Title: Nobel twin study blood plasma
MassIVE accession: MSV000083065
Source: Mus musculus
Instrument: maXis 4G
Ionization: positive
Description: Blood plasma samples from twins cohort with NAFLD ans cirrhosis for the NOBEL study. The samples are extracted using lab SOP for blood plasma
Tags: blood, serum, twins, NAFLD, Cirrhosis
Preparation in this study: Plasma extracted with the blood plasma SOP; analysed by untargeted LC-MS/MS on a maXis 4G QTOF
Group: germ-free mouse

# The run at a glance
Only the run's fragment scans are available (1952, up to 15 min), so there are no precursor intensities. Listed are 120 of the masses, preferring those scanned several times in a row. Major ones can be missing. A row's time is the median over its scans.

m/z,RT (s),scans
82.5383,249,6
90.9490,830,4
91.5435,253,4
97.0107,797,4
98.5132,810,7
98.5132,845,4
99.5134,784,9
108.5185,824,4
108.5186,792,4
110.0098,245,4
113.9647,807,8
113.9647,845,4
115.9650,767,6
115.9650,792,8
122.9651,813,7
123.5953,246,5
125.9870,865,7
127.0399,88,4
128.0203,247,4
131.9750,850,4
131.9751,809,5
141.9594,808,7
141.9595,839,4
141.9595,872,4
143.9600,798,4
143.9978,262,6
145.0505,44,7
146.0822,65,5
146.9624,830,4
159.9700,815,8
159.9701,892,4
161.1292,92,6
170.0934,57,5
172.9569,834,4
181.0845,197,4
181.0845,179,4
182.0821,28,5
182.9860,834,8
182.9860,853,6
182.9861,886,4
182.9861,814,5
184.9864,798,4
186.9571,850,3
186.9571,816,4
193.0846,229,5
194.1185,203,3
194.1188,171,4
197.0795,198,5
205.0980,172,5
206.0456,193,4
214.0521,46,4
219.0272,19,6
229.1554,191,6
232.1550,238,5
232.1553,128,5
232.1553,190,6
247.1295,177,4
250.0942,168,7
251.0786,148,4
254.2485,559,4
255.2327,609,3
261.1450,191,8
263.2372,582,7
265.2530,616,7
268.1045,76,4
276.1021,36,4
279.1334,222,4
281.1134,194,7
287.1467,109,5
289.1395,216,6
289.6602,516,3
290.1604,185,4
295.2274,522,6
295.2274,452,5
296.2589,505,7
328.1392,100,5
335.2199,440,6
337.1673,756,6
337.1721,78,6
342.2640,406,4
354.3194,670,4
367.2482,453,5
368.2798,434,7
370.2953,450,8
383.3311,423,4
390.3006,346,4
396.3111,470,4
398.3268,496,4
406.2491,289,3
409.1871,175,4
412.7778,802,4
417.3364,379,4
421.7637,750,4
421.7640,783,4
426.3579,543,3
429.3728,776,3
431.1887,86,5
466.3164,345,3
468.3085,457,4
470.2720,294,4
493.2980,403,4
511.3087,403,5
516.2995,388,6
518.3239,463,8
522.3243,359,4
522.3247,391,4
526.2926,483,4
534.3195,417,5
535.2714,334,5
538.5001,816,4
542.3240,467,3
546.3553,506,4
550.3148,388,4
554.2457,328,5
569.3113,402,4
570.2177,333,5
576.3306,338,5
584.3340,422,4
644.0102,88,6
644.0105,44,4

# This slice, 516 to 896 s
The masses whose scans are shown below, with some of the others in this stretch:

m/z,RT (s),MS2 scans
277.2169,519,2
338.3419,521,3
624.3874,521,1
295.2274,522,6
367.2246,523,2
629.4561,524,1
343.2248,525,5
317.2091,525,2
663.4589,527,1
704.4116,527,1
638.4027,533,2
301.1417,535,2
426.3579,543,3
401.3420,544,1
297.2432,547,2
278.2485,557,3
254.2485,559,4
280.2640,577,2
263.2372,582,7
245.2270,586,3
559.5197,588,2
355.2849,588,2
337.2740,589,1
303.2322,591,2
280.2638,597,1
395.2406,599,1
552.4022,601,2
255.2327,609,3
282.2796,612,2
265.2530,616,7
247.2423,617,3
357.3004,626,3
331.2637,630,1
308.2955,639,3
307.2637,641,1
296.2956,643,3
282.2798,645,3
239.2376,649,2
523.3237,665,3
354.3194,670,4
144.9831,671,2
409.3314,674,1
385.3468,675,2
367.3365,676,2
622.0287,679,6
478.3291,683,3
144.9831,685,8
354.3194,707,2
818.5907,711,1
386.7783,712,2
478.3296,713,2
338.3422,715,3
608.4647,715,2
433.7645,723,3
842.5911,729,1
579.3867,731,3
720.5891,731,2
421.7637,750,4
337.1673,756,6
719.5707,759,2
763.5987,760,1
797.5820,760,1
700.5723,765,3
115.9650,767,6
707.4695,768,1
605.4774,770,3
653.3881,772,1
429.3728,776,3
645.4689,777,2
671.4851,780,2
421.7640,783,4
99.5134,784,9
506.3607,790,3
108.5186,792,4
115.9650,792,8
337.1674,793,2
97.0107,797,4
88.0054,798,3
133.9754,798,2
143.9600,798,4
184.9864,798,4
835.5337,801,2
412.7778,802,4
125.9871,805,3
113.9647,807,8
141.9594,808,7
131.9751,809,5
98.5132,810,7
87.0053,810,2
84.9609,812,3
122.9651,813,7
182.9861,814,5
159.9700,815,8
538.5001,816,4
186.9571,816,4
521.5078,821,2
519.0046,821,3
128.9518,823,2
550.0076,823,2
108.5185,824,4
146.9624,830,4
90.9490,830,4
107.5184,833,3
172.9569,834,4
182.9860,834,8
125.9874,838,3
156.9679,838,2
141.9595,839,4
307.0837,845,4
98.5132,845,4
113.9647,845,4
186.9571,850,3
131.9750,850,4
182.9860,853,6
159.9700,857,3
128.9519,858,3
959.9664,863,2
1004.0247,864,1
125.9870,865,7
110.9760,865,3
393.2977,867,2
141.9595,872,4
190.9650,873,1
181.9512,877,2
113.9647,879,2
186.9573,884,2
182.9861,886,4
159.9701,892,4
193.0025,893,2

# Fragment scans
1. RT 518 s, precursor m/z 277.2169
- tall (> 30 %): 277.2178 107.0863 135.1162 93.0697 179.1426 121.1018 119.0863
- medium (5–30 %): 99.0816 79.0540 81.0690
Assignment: Ion formula C18H29O2+; adduct and structure open. Confidence 0.99.
Assigned peaks: 79.0540 C6H7+; 93.0697 C7H9+; 99.0816 C6H11O+; 107.0863 C8H11+; 119.0863 C9H11+; 121.1018 C9H13+; 277.2178 C18H29O2+ (precursor)

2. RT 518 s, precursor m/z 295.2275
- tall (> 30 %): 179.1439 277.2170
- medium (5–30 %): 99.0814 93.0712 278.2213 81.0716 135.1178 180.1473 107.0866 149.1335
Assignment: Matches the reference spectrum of FA 18:3;O: C18H30O3, ion [M+H]+.
Assigned peaks: 93.0712 C7H9+; 99.0814 C6H11O+; 107.0866 C8H11+; 135.1178 C10H15+; 149.1335 C11H17+; 179.1439 C12H19O+; 277.2170 C18H29O2+

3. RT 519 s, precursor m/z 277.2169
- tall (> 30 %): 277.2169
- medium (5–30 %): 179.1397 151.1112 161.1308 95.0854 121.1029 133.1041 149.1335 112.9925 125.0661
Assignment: Comes out with scan 2, and together they fit one molecule, C18H30O3, as [M+H]+ there and [M+H-H2O]+ here. That would make the ion C18H29O2+.

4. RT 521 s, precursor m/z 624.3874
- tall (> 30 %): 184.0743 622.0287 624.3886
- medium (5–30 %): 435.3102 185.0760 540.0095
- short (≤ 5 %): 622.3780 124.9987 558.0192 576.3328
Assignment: Tentatively the lipid PC 22:1;O2 (C30H58NO10P, [M+H]+). Confidence 0.69.
Assigned peaks: 184.0743 C5H15NO4P+; 624.3886 C30H59NO10P+ (precursor)

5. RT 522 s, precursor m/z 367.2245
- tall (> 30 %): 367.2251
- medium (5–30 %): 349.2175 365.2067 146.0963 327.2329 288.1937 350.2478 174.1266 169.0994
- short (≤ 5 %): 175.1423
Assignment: Best ion formula, uncertain: C22H32NaO3+.

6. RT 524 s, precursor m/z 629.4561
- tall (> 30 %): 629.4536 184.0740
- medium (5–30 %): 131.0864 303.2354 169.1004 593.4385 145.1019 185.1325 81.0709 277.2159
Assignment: Neutral losses: 2 H2O to 593.4385. Small ions: 145.1019 C11H13+, 131.0864 C10H11+, 81.0709 C6H9+.

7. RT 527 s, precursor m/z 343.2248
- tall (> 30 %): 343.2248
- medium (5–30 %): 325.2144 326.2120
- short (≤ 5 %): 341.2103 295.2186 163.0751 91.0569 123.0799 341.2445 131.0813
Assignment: Ion formula C20H32NaO3+; adduct and structure open. Confidence 0.92.
Assigned peaks: 325.2144 C20H30NaO2+; 343.2248 C20H32NaO3+ (precursor)

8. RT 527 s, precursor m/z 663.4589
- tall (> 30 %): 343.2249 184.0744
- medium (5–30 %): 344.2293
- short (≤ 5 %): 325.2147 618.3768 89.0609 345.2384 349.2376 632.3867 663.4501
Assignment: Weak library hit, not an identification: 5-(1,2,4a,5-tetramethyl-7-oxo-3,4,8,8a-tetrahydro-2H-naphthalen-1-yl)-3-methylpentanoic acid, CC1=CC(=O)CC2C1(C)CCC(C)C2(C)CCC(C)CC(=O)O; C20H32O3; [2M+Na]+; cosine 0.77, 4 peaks.

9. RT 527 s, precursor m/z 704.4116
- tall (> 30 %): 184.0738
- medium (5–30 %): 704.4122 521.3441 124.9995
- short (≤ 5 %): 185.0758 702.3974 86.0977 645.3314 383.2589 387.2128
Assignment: Best ion formula, uncertain: C35H63NO11P+.
Assigned peaks: 184.0738 C5H15NO4P+; 521.3441 C30H50O5P+; 704.4122 C35H63NO11P+ (precursor)

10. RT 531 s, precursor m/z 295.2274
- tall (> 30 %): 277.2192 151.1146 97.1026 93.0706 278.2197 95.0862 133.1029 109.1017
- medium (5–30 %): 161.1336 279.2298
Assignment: Ion formula C18H31O3+; adduct and structure open. Confidence 1.00.
Assigned peaks: 93.0706 C7H9+; 95.0862 C7H11+; 97.1026 C7H13+; 109.1017 C8H13+; 133.1029 C10H13+; 161.1336 C12H17+; 277.2192 C18H29O2+

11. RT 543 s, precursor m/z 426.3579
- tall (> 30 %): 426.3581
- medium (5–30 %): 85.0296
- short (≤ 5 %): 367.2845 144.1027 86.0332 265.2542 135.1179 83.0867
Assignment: Ion formula C25H48NO4+; adduct and structure open. Confidence 1.00. Class: Fatty Acyls.
Assigned peaks: 85.0296 C4H5O2+; 144.1027 C7H14NO2+; 426.3581 C25H48NO4+ (precursor)

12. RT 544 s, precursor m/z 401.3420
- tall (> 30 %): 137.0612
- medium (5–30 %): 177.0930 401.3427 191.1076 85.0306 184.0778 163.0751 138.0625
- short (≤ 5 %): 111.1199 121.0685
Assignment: Likely formula C27H44O2 ([M+H]+, ion C27H45O2+). Confidence 0.77.
Assigned peaks: 137.0612 C8H9O2+; 177.0930 C11H13O2+; 191.1076 C12H15O2+; 401.3427 C27H45O2+ (precursor)
Ranked candidates for C27H44O2 [M+H]+: 2,8-dimethyl-2-(4,8,12-trimethyltridecyl)chromen-6-ol, Cc1cc(O)cc2c1OC(C)(CCCC(C)CCCC(C)CCCC(C)C)C=C2 0.14; CC(=CCCC1(C)CCc2cc(O)cc(C)c2O1)CCCC(C)CCCC(C)C 0.08; CC(=CCCC(C)CCCC1(C)CCc2cc(O)cc(C)c2O1)CCCC(C)C 0.07; other 0.71

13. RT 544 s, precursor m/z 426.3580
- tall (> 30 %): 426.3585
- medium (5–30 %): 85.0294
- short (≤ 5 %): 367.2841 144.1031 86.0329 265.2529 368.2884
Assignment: [M+H]+ of CAR 18:1, C25H47NO4 (rule-based lipid annotation). The chain is known only by its carbons and double bonds.
Assigned peaks: 85.0294 C4H5O2+; 144.1031 C7H14NO2+; 426.3585 C25H48NO4+ (precursor)

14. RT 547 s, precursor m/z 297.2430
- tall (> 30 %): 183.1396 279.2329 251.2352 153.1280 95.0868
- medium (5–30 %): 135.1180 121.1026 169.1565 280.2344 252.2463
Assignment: Likely formula C18H32O3 ([M+H]+, ion C18H33O3+). Confidence 0.82.
Assigned peaks: 95.0868 C7H11+; 121.1026 C9H13+; 135.1180 C10H15+; 153.1280 C10H17O+; 183.1396 C11H19O2+; 279.2329 C18H31O2+

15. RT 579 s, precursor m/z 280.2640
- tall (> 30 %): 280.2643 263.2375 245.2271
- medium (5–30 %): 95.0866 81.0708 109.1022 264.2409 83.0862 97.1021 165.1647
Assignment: Probably FA 18:2 amide, C18H33NO, as [M+H]+. Confidence 0.74.
Assigned peaks: 81.0708 C6H9+; 83.0862 C6H11+; 95.0866 C7H11+; 97.1021 C7H13+; 109.1022 C8H13+; 165.1647 C12H21+; 245.2271 C18H29+; 263.2375 C18H31O+; 280.2643 C18H34NO+ (precursor)

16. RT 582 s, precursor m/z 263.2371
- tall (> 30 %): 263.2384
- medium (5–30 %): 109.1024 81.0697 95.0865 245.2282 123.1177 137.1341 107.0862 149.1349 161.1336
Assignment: Appears at about the same time as scan 15, and the two masses fit one molecule, C18H33NO, as [M+H]+ there and [M+H-NH3]+ here. So this ion is probably C18H31O+.
Assigned peaks: 81.0697 C6H9+; 95.0865 C7H11+; 107.0862 C8H11+; 109.1024 C8H13+; 123.1177 C9H15+; 137.1341 C10H17+; 161.1336 C12H17+; 245.2282 C18H29+; 263.2384 C18H31O+ (precursor)

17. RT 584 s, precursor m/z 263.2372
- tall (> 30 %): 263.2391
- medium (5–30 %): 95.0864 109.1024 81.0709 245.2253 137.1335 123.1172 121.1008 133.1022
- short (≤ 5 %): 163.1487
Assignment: Elutes with scan 15, and together they fit one molecule, C18H33NO, as [M+H]+ there and [M+H-NH3]+ here. The ion is then C18H31O+.
Assigned peaks: 81.0709 C6H9+; 95.0864 C7H11+; 109.1024 C8H13+; 123.1172 C9H15+; 133.1022 C10H13+; 137.1335 C10H17+; 163.1487 C12H19+; 263.2391 C18H31O+ (precursor)

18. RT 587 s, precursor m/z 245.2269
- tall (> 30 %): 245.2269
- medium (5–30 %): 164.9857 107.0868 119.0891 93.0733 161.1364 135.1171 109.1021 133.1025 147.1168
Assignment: Ion formula C18H29+; adduct and structure open. This ion alone may not settle the call.

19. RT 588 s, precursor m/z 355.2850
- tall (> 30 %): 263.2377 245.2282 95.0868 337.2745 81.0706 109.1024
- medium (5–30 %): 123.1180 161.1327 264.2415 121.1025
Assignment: C21H38O4, seen as [M+H]+: MG 18:2.
Assigned peaks: 81.0706 C6H9+; 95.0868 C7H11+; 109.1024 C8H13+; 121.1025 C9H13+; 123.1180 C9H15+; 161.1327 C12H17+; 245.2282 C18H29+; 263.2377 C18H31O+; 337.2745 C21H37O3+

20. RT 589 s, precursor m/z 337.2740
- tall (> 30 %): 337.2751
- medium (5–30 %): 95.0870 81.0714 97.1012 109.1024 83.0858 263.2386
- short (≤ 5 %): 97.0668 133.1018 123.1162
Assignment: Comes out with scan 19, and together they fit one molecule, C21H38O4, as [M+H]+ there and [M+H-H2O]+ here. Tentatively the lipid MG 18:2 (C21H38O4, [M+H-H2O]+). This scan alone may not settle the call. Confidence 0.52.
Assigned peaks: 81.0714 C6H9+; 83.0858 C6H11+; 95.0870 C7H11+; 97.1012 C7H13+; 109.1024 C8H13+; 133.1018 C10H13+; 263.2386 C18H31O+; 337.2751 C21H37O3+ (precursor)

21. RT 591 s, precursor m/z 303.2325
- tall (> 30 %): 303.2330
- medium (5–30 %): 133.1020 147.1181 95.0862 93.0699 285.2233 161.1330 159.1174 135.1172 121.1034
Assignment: Ion formula C20H31O2+; adduct and structure open. Confidence 1.00.
Assigned peaks: 93.0699 C7H9+; 95.0862 C7H11+; 133.1020 C10H13+; 135.1172 C10H15+; 147.1181 C11H15+; 159.1174 C12H15+; 161.1330 C12H17+; 285.2233 C20H29O+; 303.2330 C20H31O2+ (precursor)

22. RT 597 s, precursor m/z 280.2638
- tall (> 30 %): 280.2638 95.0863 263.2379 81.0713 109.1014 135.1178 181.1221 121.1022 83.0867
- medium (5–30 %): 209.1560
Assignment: Probably FA 18:2 amide, C18H33NO, as [M+H]+. Confidence 0.74.
Assigned peaks: 81.0713 C6H9+; 83.0867 C6H11+; 95.0863 C7H11+; 109.1014 C8H13+; 121.1022 C9H13+; 135.1178 C10H15+; 263.2379 C18H31O+; 280.2638 C18H34NO+ (precursor)

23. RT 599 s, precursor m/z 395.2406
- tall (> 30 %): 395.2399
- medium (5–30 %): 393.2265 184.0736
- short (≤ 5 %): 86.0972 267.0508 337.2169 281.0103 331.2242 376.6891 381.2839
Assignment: Small ions: 86.0972 C5H12N+.

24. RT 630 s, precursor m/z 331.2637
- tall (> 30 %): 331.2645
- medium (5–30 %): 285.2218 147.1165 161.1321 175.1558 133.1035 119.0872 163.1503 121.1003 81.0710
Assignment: Ion formula C22H35O2+; adduct and structure open.

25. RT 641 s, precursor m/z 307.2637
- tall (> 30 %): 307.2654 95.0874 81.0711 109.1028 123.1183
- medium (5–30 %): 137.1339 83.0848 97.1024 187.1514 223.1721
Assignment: Ion formula C20H35O2+; adduct and structure open. This scan alone may not settle the call.

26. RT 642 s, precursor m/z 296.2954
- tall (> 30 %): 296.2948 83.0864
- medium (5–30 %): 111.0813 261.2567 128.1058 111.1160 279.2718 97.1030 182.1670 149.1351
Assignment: Neutral losses: NH3 to 279.2718. Small ions: 111.0813 C7H11O+, 83.0864 C6H11+.

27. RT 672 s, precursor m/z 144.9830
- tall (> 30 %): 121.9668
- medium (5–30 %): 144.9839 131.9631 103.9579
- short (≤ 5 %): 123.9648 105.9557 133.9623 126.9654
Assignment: Best ion formula, uncertain: C5H2N2NaS+. This scan alone may not settle the call. Much of the strong signal is not assigned to this ion.

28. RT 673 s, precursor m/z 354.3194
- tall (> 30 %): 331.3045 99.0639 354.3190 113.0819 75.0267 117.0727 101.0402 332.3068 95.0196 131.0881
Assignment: Unknown.

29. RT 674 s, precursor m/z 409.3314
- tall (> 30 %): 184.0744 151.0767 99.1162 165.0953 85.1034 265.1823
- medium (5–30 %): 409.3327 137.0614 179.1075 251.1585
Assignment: Small ions: 137.0614 C8H9O2+.

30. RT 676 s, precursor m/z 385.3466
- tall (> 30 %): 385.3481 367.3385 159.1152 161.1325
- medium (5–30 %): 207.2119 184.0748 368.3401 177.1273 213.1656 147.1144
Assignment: Neutral losses: H2O to 367.3385.

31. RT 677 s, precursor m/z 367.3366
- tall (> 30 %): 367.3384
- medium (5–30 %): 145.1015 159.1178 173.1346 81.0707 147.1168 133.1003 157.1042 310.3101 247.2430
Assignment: Ion formula C27H43+; adduct and structure open.

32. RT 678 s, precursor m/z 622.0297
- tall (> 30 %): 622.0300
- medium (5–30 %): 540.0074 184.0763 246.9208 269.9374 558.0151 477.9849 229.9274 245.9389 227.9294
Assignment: Neutral losses: CH2O2 + H2O to 558.0151.

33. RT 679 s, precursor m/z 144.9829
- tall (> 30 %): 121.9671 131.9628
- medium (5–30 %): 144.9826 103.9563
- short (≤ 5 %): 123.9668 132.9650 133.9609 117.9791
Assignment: Best ion formula, uncertain: C5H2N2NaS+. This scan alone may not settle the call. Much of the strong signal is not assigned to this ion.

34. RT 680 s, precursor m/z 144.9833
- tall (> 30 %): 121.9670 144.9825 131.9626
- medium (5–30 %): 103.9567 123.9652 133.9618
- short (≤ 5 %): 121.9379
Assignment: Best ion formula, uncertain: C5H2N2NaS+. This scan alone may not settle the call. Much of the strong signal is not assigned to this ion.

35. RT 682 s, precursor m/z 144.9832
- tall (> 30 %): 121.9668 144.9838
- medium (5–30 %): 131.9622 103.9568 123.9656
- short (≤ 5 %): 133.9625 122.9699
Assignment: Best ion formula, uncertain: C5H2N2NaS+. This scan alone may not settle the call. Much of the strong signal is not assigned to this ion.

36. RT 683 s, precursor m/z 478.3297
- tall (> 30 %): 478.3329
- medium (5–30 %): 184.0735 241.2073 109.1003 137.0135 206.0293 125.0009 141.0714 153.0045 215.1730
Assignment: Best ion formula, uncertain: C24H49NO6P+.

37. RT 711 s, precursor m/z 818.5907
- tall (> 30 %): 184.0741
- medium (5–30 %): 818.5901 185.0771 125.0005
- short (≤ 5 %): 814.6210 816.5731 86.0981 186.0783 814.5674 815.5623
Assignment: Probably PC 36:2;O2, C44H84NO10P, as [M+H]+. Confidence 0.81.
Assigned peaks: 125.0005 C2H6O4P+; 184.0741 C5H15NO4P+; 818.5901 C44H85NO10P+ (precursor)

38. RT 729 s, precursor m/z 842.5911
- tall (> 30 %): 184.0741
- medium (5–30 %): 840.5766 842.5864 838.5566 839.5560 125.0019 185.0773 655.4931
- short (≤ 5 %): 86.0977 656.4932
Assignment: Likely formula C46H84NO10P ([M+H]+, ion C46H85NO10P+). Confidence 0.80.
Assigned peaks: 184.0741 C5H15NO4P+; 655.4931 C34H72O9P+; 842.5864 C46H85NO10P+ (precursor)

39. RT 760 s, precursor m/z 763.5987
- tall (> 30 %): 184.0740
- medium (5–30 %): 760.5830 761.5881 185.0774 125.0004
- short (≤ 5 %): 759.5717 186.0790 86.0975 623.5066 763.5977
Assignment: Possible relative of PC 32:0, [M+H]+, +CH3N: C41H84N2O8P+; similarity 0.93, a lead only.

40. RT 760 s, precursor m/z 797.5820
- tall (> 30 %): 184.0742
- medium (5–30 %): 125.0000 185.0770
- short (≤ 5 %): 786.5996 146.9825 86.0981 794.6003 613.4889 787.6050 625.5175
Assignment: Best ion formula, uncertain: C44H82N2O8P+. This ion alone may not settle the call. Confidence 0.51.
Assigned peaks: 184.0742 C5H15NO4P+

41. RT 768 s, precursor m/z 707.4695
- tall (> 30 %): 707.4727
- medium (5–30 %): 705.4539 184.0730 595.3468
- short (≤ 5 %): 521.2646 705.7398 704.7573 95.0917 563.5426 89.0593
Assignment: Unassigned.

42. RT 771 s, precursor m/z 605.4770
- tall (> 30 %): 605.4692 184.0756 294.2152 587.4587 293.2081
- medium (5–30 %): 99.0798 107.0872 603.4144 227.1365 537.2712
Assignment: Unknown.

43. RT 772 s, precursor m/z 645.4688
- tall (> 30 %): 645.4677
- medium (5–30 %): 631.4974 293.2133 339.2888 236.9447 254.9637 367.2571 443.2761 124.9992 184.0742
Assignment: Unknown.

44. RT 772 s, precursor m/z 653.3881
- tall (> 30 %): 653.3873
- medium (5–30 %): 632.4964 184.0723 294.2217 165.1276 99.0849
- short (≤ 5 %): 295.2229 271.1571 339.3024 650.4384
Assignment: Not annotated.

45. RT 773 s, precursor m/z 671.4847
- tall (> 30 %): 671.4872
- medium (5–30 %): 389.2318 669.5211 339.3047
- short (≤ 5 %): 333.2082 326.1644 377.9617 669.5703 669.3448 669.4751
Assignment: Not annotated.

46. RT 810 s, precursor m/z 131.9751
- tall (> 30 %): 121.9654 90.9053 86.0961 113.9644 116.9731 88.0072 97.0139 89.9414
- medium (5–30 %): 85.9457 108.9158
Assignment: Reads as inorganic or metal-containing ion. This scan alone may not settle the call. Confidence 0.78.

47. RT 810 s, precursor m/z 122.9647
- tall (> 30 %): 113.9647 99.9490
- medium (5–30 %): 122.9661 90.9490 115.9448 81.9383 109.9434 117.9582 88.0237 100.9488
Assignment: Reads as inorganic or metal-containing ion. Confidence 0.80.

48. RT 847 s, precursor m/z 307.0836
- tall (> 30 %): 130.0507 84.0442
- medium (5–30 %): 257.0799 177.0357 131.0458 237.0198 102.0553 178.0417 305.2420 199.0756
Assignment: Neutral losses: C5H7NO3 to 178.0417. Small ions: 102.0553 C4H8NO2+, 84.0442 C4H6NO+.

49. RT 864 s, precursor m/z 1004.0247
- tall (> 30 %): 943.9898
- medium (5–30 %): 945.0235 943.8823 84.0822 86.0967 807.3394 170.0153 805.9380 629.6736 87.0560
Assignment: Small ions: 87.0560 C3H7N2O+, 86.0967 C5H12N+, 84.0822 C5H10N+.

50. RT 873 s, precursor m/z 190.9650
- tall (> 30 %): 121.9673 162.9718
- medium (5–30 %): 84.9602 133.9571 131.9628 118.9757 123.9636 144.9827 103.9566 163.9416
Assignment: Reads as inorganic or metal-containing ion. Confidence 0.65.

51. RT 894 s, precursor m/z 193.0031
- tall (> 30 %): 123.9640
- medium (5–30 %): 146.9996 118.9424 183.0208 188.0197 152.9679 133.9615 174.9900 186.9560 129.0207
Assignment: Neutral losses: CH2O2 to 146.9996.

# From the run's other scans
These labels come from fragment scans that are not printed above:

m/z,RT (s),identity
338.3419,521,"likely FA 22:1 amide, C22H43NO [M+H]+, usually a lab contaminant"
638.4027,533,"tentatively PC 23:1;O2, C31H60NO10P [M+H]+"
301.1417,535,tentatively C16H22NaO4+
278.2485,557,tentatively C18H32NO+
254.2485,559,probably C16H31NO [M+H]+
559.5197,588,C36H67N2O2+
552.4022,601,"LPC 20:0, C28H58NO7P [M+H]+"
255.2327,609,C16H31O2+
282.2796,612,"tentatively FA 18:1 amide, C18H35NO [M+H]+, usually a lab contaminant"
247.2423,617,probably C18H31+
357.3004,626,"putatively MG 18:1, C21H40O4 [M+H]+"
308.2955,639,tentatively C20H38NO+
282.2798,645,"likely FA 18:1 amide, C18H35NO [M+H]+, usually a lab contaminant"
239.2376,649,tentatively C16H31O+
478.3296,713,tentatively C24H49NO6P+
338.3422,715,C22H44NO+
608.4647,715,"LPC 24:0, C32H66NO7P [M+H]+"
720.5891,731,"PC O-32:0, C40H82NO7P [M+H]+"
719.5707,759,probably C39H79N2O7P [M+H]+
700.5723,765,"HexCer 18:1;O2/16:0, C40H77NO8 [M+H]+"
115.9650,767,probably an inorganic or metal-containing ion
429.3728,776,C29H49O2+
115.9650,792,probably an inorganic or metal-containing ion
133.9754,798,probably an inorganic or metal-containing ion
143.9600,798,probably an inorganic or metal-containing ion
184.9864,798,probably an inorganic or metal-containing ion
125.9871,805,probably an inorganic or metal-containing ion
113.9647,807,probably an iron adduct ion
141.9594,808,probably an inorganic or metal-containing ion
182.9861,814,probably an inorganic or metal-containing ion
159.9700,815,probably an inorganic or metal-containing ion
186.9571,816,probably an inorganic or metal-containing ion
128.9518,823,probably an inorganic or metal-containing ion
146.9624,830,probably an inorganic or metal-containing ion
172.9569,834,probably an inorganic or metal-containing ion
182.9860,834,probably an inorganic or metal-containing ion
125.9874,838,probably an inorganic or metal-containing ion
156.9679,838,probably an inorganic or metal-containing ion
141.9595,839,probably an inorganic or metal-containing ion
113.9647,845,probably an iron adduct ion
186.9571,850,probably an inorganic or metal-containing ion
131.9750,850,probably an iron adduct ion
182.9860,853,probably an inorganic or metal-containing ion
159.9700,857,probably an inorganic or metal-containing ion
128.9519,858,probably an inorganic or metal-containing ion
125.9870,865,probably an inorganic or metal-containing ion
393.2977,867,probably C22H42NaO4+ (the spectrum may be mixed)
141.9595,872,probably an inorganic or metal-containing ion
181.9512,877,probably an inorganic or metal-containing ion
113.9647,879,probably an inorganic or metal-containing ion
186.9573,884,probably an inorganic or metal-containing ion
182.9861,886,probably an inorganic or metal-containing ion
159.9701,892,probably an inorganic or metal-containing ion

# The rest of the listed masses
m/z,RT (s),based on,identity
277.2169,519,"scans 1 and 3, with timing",probably [M+H-H2O]+ of the molecule that gives 295.2274 (putatively FA 18:3;O)
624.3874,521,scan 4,"tentatively PC 22:1;O2, C30H58NO10P [M+H]+"
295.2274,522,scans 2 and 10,"putatively FA 18:3;O, C18H30O3 [M+H]+"
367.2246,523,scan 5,tentatively C22H32NaO3+
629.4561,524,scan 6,unlabelled
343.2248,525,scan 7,C20H32NaO3+
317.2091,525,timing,probably [M+Na]+ of the molecule that gives 295.2274 (putatively FA 18:3;O)
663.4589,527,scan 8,unlabelled
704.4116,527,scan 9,tentatively C35H63NO11P+
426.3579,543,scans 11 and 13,"CAR 18:1, C25H47NO4 [M+H]+"
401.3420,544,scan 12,probably C27H44O2 [M+H]+
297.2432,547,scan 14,probably C18H32O3 [M+H]+
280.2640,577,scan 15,"likely FA 18:2 amide, C18H33NO [M+H]+"
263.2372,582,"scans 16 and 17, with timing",probably [M+H-NH3]+ of the molecule that gives 280.2640 (likely FA 18:2 amide)
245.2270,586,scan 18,probably C18H29+
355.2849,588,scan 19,"putatively MG 18:2, C21H38O4 [M+H]+"
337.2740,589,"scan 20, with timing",probably [M+H-H2O]+ of the molecule that gives 355.2849 (putatively MG 18:2)
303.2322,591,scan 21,C20H31O2+
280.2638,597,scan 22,"likely FA 18:2 amide, C18H33NO [M+H]+"
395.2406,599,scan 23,unlabelled
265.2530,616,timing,"probably [M+H-NH3]+ of the molecule that gives 282.2796 (tentatively FA 18:1 amide), usually a lab contaminant"
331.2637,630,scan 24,probably C22H35O2+
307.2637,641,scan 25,probably C20H35O2+
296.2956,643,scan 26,unlabelled
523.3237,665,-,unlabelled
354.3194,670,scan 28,unlabelled
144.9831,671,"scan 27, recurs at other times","tentatively C5H2N2NaS+ (the spectrum may be mixed) (perhaps background, or a peak's tail)"
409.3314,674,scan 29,unlabelled
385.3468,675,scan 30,unlabelled
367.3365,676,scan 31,probably C27H43+
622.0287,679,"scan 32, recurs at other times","unlabelled (perhaps background, or a peak's tail)"
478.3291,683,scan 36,tentatively C24H49NO6P+
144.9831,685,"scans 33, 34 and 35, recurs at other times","tentatively C5H2N2NaS+ (the spectrum may be mixed) (perhaps background, or a peak's tail)"
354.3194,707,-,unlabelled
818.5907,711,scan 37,"likely PC 36:2;O2, C44H84NO10P [M+H]+"
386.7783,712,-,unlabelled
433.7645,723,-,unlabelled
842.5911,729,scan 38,probably C46H84NO10P [M+H]+
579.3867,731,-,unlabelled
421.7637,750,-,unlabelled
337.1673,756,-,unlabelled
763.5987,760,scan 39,unlabelled
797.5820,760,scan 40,tentatively C44H82N2O8P+
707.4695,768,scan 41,unlabelled
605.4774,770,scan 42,unlabelled
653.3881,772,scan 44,unlabelled
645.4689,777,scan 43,unlabelled
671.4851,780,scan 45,unlabelled
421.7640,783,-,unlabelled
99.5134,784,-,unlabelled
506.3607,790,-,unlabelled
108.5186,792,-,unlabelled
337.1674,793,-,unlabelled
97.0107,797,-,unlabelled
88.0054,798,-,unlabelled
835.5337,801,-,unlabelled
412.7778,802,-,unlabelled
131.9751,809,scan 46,probably an inorganic or metal-containing ion
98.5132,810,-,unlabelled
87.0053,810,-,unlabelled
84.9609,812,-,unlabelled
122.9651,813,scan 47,probably an inorganic or metal-containing ion
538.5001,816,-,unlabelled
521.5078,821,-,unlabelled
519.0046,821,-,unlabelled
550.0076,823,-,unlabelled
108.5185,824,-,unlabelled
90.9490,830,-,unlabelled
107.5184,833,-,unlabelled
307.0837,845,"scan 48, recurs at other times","unlabelled (perhaps background, or a peak's tail)"
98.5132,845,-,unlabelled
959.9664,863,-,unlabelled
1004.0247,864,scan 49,unlabelled
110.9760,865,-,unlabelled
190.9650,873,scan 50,probably an inorganic or metal-containing ion
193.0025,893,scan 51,unlabelled

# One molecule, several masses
- At 522 s, 3 masses probably come from one molecule, putatively FA 18:3;O (C18H30O3): 295.2274 [M+H]+, 317.2091 [M+Na]+ and 277.2169 [M+H-H2O]+.
- At 577 s, 2 masses probably come from one molecule, likely FA 18:2 amide (C18H33NO): 280.2640 [M+H]+ and 263.2372 [M+H-NH3]+.
- At 588 s, 2 masses probably come from one molecule, putatively MG 18:2 (C21H38O4): 355.2849 [M+H]+ and 337.2740 [M+H-H2O]+.
- At 612 s, 2 masses probably come from one molecule, tentatively FA 18:1 amide (C18H35NO), usually a lab contaminant: 282.2796 [M+H]+ and 265.2530 [M+H-NH3]+.